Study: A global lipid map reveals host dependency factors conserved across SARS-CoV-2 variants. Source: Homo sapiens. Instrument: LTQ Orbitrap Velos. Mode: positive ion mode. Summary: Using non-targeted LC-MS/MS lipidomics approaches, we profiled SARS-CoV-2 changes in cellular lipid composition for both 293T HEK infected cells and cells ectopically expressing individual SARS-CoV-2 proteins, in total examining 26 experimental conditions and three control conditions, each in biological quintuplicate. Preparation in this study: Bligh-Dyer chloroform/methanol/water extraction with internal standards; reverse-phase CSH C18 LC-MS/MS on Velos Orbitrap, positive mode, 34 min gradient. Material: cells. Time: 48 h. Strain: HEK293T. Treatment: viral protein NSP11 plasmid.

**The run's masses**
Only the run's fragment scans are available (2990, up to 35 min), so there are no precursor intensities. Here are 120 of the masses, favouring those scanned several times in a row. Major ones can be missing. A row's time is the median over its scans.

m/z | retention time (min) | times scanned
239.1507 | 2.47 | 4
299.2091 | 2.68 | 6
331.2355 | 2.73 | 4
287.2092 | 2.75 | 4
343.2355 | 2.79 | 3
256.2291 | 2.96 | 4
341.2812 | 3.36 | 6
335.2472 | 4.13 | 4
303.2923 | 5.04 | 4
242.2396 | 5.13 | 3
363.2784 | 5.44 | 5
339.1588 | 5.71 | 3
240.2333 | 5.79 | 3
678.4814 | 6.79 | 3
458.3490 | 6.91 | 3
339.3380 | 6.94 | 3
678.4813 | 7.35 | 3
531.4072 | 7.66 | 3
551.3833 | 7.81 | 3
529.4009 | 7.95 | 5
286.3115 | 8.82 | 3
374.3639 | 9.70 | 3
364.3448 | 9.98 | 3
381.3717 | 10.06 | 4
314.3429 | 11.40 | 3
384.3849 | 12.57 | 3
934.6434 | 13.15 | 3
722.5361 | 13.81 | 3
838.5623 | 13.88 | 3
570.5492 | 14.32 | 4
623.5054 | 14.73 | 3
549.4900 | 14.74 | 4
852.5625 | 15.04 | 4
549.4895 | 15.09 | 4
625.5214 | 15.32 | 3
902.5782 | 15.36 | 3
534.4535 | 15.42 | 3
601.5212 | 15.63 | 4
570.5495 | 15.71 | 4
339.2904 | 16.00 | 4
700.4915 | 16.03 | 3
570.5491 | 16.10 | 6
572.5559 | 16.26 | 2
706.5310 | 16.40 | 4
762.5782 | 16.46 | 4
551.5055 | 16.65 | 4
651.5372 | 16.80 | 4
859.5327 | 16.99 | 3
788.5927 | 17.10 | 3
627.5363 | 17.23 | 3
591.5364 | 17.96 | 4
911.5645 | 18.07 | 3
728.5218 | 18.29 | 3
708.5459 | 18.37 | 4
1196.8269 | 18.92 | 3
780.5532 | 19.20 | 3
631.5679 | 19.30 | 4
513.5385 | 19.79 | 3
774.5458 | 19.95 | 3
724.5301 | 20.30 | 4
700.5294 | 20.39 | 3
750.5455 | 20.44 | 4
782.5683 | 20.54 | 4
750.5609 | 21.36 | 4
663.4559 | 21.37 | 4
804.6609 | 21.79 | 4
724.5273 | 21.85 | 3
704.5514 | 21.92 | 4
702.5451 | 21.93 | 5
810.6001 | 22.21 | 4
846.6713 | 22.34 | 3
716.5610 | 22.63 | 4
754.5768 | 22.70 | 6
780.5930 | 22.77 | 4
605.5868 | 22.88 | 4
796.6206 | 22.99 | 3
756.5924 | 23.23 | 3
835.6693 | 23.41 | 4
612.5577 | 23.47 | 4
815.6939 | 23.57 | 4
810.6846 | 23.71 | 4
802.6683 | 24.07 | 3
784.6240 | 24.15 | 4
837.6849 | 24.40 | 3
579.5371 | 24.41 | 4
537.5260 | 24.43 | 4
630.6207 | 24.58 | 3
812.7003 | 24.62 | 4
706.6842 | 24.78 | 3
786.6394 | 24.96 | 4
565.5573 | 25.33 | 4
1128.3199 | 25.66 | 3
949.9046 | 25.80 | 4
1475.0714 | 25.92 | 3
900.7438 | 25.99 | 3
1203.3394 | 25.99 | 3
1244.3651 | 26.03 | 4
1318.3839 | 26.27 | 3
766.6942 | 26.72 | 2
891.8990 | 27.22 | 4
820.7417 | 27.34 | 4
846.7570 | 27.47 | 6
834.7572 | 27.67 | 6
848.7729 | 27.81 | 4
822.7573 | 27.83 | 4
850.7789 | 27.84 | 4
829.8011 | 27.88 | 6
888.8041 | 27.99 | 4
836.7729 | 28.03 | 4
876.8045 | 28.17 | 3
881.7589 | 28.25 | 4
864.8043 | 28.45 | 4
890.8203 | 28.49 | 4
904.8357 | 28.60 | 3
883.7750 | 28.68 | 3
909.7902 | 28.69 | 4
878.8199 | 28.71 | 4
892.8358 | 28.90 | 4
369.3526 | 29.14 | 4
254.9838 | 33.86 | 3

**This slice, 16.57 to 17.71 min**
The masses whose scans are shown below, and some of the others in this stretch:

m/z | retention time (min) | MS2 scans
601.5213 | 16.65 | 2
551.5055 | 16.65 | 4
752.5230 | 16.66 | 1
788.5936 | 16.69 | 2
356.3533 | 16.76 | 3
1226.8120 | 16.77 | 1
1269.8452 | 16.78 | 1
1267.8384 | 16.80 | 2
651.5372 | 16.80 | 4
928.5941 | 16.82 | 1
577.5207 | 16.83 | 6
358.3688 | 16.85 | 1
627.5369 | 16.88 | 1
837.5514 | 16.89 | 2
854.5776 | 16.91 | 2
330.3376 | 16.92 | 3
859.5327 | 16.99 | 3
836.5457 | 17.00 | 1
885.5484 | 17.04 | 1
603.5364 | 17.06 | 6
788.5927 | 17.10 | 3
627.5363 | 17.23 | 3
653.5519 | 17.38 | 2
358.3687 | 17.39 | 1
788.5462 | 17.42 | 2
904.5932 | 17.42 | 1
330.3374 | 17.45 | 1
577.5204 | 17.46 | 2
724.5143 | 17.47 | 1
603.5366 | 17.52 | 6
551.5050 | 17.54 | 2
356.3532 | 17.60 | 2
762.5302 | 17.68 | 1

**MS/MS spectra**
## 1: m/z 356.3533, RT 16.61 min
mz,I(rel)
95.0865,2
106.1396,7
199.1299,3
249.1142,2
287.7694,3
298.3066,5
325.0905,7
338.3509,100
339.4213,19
Ion formula C22H46NO2+; adduct and structure open. Much of the strong signal is not assigned to this ion.

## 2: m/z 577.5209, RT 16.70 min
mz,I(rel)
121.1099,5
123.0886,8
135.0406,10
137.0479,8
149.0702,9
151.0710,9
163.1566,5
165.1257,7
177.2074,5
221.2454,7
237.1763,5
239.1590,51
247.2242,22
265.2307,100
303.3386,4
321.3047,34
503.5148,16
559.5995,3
Best ion formula, uncertain: C37H69O4+. This scan alone may not settle the call. Much of the strong signal is not assigned to this ion.

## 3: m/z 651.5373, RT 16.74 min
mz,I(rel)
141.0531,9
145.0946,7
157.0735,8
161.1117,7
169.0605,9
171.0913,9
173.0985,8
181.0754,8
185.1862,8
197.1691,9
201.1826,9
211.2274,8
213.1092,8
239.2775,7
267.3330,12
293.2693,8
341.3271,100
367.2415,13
Ion formula C43H71O4+; adduct and structure open. This scan alone may not settle the call. Much of the strong signal is not assigned to this ion.

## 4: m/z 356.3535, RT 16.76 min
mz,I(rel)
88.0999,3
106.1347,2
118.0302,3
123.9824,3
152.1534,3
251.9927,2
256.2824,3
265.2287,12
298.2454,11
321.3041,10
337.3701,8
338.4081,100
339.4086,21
Ion formula C22H46NO2+; adduct and structure open. This scan alone may not settle the call. Much of the strong signal is not assigned to this ion.

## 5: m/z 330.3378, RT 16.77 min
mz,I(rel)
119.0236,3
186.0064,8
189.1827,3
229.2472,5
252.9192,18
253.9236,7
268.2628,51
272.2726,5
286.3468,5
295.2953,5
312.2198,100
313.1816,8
Best ion formula, uncertain: C20H44NO2+. Much of the strong signal is not assigned to this ion.

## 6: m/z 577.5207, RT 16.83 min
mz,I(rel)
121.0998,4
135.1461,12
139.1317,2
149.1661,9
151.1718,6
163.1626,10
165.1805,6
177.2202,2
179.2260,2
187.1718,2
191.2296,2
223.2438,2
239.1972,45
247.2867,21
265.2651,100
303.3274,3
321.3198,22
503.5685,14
Ion formula C37H69O4+; adduct and structure open. This scan alone may not settle the call. Much of the strong signal is not assigned to this ion.

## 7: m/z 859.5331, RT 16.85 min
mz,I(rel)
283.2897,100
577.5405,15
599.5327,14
Best ion formula, uncertain: C43H81NaO13P+. This scan alone may not settle the call. Much of the strong signal is not assigned to this ion.

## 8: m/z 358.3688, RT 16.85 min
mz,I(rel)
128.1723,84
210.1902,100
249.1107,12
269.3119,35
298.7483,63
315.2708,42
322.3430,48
Best ion formula, uncertain: C22H48NO2+.

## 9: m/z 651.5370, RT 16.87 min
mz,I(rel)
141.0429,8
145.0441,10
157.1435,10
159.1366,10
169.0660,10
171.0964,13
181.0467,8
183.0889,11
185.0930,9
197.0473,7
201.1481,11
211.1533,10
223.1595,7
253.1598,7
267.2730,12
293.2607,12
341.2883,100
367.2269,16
Best ion formula, uncertain: C43H71O4+. This scan alone may not settle the call. Much of the strong signal is not assigned to this ion.

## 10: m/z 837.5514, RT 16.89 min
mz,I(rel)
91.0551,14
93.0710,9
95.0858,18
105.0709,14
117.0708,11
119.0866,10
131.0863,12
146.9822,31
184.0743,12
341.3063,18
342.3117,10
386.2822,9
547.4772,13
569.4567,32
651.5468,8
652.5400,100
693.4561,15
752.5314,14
Best ion formula, uncertain: C46H79NO10P+. The selected precursor is its M+1 isotope peak.

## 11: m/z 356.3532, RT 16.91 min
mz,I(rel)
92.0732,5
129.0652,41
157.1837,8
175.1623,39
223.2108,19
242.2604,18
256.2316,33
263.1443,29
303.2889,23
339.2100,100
Ion formula C22H46NO2+; adduct and structure open. Much of the strong signal is not assigned to this ion.

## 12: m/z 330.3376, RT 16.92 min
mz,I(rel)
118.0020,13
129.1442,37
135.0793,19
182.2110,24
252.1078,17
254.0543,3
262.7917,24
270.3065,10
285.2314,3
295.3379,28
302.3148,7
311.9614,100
Best ion formula, uncertain: C20H44NO2+. Much of the strong signal is not assigned to this ion.

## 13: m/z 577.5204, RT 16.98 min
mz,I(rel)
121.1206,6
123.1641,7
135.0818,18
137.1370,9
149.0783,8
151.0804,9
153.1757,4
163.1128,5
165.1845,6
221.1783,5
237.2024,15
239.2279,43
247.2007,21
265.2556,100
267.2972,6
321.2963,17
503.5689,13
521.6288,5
Ion formula C37H69O4+; adduct and structure open. This scan alone may not settle the call. Much of the strong signal is not assigned to this ion.

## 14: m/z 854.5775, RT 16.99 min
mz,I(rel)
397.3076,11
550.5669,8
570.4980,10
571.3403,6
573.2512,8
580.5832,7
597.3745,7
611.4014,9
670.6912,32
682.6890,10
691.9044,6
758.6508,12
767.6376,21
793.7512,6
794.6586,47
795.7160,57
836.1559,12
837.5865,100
Best ion formula, uncertain: C43H85NO13P+. This scan alone may not settle the call. Much of the strong signal is not assigned to this ion.

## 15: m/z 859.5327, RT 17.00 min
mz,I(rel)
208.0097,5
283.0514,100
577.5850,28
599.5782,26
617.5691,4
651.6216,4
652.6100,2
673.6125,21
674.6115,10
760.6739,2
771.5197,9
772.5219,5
Likely the lipid PI 34:1 (C43H81O13P, [M+Na]+). This scan alone may not settle the call. (p = 0.75).
Fragment ions: 599.5782 C41H75O2+

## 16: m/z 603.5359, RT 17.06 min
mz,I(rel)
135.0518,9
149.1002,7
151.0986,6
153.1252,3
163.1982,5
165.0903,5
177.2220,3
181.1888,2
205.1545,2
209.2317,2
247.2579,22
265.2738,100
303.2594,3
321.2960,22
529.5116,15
Best ion formula, uncertain: C39H71O4+. This scan alone may not settle the call. Much of the strong signal is not assigned to this ion.

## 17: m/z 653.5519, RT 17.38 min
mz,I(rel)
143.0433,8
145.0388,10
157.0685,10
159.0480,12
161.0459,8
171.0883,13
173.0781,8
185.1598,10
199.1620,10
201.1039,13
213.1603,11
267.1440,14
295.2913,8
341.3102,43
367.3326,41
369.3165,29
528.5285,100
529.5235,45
Best ion formula, uncertain: C43H73O4+.

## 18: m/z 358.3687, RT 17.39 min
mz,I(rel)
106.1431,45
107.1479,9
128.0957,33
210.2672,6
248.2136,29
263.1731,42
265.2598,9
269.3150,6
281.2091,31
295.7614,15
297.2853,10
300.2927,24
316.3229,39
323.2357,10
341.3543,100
Best ion formula, uncertain: C22H48NO2+.

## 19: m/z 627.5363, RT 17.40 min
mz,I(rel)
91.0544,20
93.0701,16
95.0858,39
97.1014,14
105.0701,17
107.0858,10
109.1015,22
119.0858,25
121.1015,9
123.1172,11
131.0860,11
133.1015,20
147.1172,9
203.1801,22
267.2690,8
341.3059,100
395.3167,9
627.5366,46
Best ion formula, uncertain: C41H71O4+.
Fragment ions: 627.5366 C41H71O4+ precursor; 395.3167 C24H43O4+; 341.3059 C21H41O3+; 267.2690 C18H35O+; 203.1801 C15H23+; 147.1172 C11H15+; 133.1015 C10H13+; 131.0860 C10H11+; 123.1172 C9H15+; 121.1015 C9H13+; 119.0858 C9H11+; 109.1015 C8H13+; 107.0858 C8H11+; 105.0701 C8H9+; 97.1014 C7H13+; 95.0858 C7H11+; 93.0701 C7H9+; 91.0544 C7H7+

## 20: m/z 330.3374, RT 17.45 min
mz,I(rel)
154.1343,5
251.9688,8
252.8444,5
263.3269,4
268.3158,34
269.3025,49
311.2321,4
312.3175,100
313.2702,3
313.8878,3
Best ion formula, uncertain: C20H44NO2+. This scan alone may not settle the call. Much of the strong signal is not assigned to this ion.

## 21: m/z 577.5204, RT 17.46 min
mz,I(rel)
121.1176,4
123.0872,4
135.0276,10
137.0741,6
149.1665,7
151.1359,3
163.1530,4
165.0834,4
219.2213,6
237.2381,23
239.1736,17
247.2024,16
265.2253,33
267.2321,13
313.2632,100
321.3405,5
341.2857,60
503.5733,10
Best ion formula, uncertain: C37H69O4+. Much of the strong signal is not assigned to this ion.

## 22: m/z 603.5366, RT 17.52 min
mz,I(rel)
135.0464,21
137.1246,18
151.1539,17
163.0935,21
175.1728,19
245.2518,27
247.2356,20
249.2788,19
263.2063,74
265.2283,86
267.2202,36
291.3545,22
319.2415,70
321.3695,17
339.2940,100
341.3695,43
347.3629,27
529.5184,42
Best ion formula, uncertain: C39H71O4+. Much of the strong signal is not assigned to this ion.

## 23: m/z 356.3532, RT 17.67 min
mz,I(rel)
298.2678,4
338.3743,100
Best ion formula, uncertain: C22H46NO2+. Much of the strong signal is not assigned to this ion.

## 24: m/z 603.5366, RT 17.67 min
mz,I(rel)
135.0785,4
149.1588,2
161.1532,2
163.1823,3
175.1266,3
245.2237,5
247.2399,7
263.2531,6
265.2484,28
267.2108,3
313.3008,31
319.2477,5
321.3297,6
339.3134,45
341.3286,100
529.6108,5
Best ion formula, uncertain: C39H71O4+. This scan alone may not settle the call. Much of the strong signal is not assigned to this ion.

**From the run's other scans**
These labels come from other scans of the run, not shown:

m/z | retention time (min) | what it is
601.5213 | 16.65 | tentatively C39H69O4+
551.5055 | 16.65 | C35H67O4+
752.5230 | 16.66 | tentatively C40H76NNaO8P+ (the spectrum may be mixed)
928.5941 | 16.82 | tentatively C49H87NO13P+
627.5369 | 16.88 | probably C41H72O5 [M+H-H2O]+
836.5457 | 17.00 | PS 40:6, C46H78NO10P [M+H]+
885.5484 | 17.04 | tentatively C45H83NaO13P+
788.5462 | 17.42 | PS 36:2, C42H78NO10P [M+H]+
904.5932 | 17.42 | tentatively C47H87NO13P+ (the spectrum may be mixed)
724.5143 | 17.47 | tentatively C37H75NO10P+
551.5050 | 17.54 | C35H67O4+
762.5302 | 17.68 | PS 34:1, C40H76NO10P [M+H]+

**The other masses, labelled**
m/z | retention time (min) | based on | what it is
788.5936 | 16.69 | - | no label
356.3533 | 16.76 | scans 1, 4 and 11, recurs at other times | probably C22H46NO2+ (the spectrum may be mixed) (perhaps background, or a peak's tail)
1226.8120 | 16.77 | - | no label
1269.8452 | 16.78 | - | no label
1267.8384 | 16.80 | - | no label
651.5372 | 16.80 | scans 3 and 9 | probably C43H71O4+ (the spectrum may be mixed)
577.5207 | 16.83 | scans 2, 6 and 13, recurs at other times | tentatively C37H69O4+ (the spectrum may be mixed) (perhaps background, or a peak's tail)
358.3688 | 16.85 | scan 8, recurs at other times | tentatively C22H48NO2+ (perhaps background, or a peak's tail)
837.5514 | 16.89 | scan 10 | perhaps an isotope peak of C46H79NO10P+
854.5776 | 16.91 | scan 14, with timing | probably [M+NH4]+ of the molecule that gives 859.5327 (likely PI 34:1)
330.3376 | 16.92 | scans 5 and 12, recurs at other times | tentatively C20H44NO2+ (the spectrum may be mixed) (perhaps background, or a peak's tail)
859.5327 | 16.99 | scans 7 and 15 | likely PI 34:1, C43H81O13P [M+Na]+
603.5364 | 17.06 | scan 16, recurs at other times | tentatively C39H71O4+ (the spectrum may be mixed) (perhaps background, or a peak's tail)
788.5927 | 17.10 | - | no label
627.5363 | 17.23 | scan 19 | tentatively C41H71O4+
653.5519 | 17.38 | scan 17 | tentatively C43H73O4+
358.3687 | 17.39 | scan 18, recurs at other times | tentatively C22H48NO2+ (perhaps background, or a peak's tail)
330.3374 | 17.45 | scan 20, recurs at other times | tentatively C20H44NO2+ (the spectrum may be mixed) (perhaps background, or a peak's tail)
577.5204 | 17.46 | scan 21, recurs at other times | tentatively C37H69O4+ (the spectrum may be mixed) (perhaps background, or a peak's tail)
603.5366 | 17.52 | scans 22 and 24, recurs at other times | tentatively C39H71O4+ (the spectrum may be mixed) (perhaps background, or a peak's tail)
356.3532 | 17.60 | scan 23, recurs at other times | tentatively C22H46NO2+ (the spectrum may be mixed) (perhaps background, or a peak's tail)

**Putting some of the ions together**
- At 16.99 min, 2 masses probably come from one molecule, likely PI 34:1 (C43H81O13P): 859.5327 [M+Na]+ and 854.5776 [M+NH4]+.